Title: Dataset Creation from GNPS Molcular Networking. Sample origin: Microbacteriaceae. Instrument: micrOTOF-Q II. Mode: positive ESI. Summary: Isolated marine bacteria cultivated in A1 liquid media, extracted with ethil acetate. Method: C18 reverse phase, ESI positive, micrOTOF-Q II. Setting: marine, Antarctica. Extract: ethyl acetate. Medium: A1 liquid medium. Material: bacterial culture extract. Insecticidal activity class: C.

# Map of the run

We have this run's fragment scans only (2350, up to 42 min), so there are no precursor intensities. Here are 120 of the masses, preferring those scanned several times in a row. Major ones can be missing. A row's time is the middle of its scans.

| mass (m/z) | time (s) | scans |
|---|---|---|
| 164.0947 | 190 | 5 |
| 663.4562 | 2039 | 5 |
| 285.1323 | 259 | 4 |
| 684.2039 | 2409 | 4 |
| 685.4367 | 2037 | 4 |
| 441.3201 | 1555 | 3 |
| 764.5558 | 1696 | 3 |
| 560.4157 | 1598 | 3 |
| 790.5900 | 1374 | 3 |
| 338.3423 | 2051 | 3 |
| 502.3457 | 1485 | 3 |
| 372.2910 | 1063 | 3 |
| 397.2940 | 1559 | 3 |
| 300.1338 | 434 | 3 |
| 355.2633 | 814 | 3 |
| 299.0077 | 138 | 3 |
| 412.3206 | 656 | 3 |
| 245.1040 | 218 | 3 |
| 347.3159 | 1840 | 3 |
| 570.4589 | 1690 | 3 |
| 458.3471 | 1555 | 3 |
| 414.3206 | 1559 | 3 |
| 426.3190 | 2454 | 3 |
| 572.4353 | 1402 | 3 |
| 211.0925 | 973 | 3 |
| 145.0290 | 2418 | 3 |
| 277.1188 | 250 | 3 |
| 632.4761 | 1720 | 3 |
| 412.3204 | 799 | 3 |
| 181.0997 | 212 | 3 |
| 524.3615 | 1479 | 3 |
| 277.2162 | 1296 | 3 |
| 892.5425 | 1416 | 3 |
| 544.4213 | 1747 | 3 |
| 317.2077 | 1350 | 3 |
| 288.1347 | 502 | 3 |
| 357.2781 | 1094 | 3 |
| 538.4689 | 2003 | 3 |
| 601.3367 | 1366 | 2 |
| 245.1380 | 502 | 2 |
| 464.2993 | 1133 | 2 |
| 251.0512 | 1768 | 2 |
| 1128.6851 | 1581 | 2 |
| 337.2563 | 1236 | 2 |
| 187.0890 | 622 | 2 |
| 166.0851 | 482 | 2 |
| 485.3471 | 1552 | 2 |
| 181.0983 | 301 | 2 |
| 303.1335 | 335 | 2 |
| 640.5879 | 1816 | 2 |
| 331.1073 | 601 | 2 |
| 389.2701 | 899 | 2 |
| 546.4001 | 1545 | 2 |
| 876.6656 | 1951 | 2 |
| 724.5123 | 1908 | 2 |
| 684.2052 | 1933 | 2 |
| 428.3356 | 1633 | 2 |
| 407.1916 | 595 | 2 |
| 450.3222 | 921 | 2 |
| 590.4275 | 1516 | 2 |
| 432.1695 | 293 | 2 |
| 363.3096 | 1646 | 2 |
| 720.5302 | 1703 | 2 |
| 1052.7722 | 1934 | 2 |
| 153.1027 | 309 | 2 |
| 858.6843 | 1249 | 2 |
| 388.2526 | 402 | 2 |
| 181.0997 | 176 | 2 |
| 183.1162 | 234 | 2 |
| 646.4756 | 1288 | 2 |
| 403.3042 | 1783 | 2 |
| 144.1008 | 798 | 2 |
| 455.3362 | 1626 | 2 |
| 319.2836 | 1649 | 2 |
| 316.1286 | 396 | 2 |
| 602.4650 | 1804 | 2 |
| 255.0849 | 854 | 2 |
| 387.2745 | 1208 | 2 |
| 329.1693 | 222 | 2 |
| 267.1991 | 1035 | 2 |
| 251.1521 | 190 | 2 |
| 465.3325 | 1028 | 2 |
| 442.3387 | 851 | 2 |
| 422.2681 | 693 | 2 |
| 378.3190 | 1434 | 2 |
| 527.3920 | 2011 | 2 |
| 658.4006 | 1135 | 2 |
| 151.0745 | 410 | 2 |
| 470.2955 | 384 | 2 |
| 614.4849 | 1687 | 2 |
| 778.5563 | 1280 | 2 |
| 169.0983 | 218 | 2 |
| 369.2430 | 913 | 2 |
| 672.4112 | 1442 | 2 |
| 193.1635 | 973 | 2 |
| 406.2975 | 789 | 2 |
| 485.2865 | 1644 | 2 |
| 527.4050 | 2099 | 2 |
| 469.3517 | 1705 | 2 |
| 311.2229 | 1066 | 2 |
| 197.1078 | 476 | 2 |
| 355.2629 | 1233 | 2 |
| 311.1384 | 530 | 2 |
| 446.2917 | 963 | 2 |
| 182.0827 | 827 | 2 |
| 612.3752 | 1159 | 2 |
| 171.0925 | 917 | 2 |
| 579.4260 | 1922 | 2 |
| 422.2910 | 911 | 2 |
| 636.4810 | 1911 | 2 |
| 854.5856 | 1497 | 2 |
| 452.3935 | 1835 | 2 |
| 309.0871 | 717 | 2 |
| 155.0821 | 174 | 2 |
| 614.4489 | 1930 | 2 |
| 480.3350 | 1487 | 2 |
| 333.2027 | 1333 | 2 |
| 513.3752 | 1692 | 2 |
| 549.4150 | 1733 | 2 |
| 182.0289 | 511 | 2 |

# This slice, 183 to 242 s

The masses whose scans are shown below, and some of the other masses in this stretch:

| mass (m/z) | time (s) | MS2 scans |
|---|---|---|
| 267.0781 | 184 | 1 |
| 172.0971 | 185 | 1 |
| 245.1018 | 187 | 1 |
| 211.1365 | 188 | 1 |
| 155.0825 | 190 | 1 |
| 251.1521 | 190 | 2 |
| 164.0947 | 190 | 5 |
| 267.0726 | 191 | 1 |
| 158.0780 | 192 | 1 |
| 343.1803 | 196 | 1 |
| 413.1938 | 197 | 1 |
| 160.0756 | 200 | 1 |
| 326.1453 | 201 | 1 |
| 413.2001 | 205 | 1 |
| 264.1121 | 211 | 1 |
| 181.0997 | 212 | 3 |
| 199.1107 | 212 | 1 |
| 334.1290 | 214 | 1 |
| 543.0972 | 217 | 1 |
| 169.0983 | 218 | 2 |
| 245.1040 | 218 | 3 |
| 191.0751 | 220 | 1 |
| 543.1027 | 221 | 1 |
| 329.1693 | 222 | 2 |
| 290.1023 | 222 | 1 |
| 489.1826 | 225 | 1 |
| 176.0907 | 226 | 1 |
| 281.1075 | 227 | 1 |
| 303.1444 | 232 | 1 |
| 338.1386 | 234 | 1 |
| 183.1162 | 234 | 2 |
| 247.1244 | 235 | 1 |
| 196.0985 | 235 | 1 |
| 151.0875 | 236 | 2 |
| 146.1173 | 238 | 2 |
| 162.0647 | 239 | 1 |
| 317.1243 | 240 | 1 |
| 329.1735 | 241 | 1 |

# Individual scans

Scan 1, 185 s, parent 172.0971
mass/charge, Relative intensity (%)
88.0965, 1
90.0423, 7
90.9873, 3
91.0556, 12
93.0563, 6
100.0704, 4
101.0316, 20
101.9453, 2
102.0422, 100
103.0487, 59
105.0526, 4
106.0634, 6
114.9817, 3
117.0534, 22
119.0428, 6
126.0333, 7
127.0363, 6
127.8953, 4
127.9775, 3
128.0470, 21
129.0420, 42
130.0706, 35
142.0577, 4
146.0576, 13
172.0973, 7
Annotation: Composition C8H14NO3+; not identified further. Much of the strong signal is not assigned to this ion.

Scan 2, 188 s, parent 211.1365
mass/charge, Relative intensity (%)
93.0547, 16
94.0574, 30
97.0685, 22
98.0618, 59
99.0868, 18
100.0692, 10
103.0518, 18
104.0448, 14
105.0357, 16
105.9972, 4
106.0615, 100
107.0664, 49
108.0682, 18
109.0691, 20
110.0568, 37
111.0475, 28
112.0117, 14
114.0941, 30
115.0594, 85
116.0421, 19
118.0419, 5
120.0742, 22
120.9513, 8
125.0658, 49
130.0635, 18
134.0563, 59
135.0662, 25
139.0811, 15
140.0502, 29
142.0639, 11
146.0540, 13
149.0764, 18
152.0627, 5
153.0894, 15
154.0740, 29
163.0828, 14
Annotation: Fragments with one fitting formula: 93.0547 C3H9O3+. No confident formula. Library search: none.

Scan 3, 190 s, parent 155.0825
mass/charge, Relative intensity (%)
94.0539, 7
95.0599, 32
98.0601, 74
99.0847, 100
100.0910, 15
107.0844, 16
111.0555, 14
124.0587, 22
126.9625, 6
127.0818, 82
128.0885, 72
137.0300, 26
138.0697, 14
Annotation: Precursor loses C2H4O2 to 95.0599. Fragments with one fitting formula: 111.0555 C5H7N2O+, 107.0844 C8H11+, 98.0601 C5H8NO+, 95.0599 C5H7N2+. No confident formula. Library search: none.

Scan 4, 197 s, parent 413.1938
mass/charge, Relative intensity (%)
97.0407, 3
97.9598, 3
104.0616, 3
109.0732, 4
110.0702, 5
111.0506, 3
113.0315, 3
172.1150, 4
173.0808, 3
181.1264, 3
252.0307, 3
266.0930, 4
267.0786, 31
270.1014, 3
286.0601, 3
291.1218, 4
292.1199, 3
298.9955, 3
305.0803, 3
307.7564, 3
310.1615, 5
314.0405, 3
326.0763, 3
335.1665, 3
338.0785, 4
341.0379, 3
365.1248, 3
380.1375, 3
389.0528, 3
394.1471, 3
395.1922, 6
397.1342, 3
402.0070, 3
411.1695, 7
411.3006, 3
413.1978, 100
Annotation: Fragments with one fitting formula: 110.0702 C5H8N3+. No confident formula. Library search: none.

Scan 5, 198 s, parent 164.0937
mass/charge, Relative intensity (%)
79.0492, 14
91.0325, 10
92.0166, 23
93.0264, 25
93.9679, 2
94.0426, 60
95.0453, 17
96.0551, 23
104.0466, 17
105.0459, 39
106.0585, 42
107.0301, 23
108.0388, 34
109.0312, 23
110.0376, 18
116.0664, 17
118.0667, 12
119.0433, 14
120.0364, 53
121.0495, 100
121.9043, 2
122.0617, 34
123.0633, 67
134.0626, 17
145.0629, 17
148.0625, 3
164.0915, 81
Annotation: Best ion formula, uncertain: C7H10N5+. Much of the strong signal is not assigned to this ion.

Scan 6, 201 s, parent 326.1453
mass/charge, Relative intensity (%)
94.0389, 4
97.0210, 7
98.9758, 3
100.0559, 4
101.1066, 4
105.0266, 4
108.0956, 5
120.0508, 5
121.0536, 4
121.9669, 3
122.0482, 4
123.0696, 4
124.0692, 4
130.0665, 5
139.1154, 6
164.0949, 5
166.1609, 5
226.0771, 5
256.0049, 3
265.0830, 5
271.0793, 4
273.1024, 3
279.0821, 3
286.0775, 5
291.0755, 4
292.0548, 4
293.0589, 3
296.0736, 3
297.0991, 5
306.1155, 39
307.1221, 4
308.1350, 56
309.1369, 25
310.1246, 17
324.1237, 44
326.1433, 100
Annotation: Fragments with one fitting formula: 101.1066 C5H13N2+, 94.0389 C4H4N3+. No confident formula. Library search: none.

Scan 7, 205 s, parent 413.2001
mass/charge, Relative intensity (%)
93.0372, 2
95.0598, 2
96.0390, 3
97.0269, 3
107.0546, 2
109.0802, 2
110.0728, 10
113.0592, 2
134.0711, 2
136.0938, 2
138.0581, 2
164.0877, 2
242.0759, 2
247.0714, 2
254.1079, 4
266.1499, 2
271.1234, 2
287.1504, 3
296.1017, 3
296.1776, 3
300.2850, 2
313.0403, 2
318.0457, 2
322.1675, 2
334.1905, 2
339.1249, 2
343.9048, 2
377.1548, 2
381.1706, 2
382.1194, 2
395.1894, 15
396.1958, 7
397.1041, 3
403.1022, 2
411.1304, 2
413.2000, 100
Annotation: Precursor loses CH4O to 381.1706. Fragments with one fitting formula: 113.0592 C6H9O2+, 95.0598 C5H7N2+. No confident formula. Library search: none.

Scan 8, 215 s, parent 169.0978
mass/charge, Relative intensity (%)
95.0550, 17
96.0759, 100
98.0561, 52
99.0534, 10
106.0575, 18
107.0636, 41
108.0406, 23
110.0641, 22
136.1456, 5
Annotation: Best ion formula, uncertain: C8H13N2O2+. Much of the strong signal is not assigned to this ion.

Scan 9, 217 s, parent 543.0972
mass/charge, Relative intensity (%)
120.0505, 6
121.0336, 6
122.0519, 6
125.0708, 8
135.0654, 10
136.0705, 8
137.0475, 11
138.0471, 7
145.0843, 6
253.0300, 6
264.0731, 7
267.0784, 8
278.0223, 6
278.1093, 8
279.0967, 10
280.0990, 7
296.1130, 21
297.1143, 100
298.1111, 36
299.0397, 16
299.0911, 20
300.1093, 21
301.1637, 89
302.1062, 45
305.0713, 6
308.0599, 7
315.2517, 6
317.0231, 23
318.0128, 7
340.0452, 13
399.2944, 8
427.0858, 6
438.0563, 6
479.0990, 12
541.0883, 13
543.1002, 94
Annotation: Fragments with one fitting formula: 125.0708 C6H9N2O+. No confident formula. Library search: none.

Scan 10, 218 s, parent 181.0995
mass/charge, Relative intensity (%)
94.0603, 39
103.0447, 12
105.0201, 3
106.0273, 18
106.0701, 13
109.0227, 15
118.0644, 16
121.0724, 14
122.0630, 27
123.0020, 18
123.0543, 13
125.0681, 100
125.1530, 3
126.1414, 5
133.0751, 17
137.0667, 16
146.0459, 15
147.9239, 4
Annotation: No confident formula. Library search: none.

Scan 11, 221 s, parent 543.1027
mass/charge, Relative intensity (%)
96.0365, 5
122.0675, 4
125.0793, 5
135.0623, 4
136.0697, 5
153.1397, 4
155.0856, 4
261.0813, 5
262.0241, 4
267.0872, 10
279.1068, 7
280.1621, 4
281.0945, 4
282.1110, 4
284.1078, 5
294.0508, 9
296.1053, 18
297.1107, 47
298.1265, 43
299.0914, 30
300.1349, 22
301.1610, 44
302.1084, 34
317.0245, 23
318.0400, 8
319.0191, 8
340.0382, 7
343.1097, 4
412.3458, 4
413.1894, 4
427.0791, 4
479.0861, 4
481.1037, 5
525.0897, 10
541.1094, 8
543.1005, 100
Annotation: Precursor loses H2O to 525.0897. Fragments with one fitting formula: 155.0856 C12H11+. No confident formula. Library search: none.

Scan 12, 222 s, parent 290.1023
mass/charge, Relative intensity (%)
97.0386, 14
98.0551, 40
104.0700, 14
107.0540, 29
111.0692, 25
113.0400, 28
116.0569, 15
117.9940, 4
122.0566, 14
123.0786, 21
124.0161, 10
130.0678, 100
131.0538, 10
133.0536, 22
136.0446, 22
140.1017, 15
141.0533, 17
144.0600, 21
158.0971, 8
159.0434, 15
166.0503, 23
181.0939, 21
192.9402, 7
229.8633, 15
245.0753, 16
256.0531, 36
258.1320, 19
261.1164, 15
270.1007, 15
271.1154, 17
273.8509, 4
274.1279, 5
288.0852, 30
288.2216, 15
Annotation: Fragments with one fitting formula: 104.0700 C4H10NO2+, 97.0386 C4H5N2O+. No confident formula. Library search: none.

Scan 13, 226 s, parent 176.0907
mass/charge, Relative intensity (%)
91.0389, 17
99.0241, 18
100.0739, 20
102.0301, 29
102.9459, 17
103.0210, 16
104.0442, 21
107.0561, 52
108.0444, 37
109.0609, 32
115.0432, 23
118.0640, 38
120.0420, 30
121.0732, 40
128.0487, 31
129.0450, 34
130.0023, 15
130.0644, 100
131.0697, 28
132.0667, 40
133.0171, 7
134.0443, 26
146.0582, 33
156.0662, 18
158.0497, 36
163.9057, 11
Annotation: Fragments with one fitting formula: 91.0389 C3H7O3+. No confident formula. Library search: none.

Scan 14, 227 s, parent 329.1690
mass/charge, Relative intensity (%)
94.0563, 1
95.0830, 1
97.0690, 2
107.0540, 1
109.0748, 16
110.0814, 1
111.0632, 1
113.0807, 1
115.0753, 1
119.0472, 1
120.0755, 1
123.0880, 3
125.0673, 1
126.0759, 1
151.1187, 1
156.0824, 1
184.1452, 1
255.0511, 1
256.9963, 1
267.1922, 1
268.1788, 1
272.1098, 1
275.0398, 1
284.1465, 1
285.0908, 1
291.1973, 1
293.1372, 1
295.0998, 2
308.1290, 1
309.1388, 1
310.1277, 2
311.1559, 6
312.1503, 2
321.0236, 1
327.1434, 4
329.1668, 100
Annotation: Precursor loses H2O to 311.1559. Fragments with one fitting formula: 115.0753 C6H11O2+, 109.0748 C6H9N2+. Formula candidates: C13H26N2NaO6+, score 0.18; C19H25N2OS+, score 0.13. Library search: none.

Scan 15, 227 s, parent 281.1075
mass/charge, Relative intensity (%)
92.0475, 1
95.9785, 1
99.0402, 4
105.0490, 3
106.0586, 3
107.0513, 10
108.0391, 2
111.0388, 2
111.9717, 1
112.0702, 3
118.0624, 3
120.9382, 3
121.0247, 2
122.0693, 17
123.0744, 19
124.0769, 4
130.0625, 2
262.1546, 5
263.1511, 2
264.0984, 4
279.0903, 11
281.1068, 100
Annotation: Best ion formula, uncertain: C12H17N4O2S+.

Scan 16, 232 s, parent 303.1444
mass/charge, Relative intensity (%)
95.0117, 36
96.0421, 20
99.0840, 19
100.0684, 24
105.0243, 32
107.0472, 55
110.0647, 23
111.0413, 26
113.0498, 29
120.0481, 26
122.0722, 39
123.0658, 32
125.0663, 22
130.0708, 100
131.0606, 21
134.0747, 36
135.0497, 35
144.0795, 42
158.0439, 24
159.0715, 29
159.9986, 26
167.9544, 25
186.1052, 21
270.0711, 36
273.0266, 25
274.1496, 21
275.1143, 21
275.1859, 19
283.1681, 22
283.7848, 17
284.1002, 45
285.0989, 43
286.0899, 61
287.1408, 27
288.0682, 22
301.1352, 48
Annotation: Fragments with one fitting formula: 144.0795 C10H10N+, 95.0117 C5H3O2+. No confident formula. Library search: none.

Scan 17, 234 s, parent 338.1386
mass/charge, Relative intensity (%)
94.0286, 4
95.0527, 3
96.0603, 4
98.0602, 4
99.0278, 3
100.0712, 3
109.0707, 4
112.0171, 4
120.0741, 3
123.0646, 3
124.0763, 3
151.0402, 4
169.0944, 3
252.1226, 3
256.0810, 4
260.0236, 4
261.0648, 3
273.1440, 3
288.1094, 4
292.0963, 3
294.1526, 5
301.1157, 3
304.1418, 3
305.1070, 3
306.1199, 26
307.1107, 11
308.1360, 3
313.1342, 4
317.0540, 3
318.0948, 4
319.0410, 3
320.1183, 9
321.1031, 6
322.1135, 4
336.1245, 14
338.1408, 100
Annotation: Fragments with one fitting formula: 98.0602 C5H8NO+, 94.0286 C5H4NO+. No confident formula. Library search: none.

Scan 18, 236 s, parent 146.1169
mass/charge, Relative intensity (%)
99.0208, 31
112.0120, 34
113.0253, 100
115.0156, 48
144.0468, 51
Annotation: Composition C7H16NO2+; not identified further. This scan alone may not settle the call. Much of the strong signal is not assigned to this ion.

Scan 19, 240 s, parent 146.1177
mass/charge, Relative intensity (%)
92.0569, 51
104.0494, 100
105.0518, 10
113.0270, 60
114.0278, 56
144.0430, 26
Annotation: Composition C7H16NO2+; not identified further. Much of the strong signal is not assigned to this ion.

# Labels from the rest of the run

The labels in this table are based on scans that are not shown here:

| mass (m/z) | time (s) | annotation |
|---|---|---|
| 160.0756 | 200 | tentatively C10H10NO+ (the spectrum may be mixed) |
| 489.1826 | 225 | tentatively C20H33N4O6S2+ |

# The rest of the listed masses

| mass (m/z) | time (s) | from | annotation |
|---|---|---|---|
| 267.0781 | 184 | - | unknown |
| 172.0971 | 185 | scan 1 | probably C8H14NO3+ (the spectrum may be mixed) |
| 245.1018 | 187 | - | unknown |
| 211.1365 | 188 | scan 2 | unknown |
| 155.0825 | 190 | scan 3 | unknown |
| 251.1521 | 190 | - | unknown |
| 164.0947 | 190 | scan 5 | tentatively C7H10N5+ (the spectrum may be mixed) |
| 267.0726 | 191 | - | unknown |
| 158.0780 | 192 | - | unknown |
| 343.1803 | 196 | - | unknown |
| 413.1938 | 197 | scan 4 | unknown |
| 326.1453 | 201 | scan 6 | unknown |
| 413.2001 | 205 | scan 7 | unknown |
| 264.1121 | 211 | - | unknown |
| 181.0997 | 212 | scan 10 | unknown |
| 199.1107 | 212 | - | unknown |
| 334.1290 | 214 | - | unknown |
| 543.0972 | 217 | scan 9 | unknown |
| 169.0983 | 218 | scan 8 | tentatively C8H13N2O2+ (the spectrum may be mixed) |
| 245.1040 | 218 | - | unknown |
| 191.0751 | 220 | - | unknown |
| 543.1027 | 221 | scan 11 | unknown |
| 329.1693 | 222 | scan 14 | unknown |
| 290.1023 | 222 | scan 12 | unknown |
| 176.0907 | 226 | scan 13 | unknown |
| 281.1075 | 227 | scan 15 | tentatively C12H17N4O2S+ |
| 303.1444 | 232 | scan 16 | unknown |
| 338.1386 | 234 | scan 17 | unknown |
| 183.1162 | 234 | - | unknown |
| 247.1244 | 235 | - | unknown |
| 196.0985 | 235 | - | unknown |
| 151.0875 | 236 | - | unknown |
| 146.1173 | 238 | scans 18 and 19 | probably C7H16NO2+ (the spectrum may be mixed) |
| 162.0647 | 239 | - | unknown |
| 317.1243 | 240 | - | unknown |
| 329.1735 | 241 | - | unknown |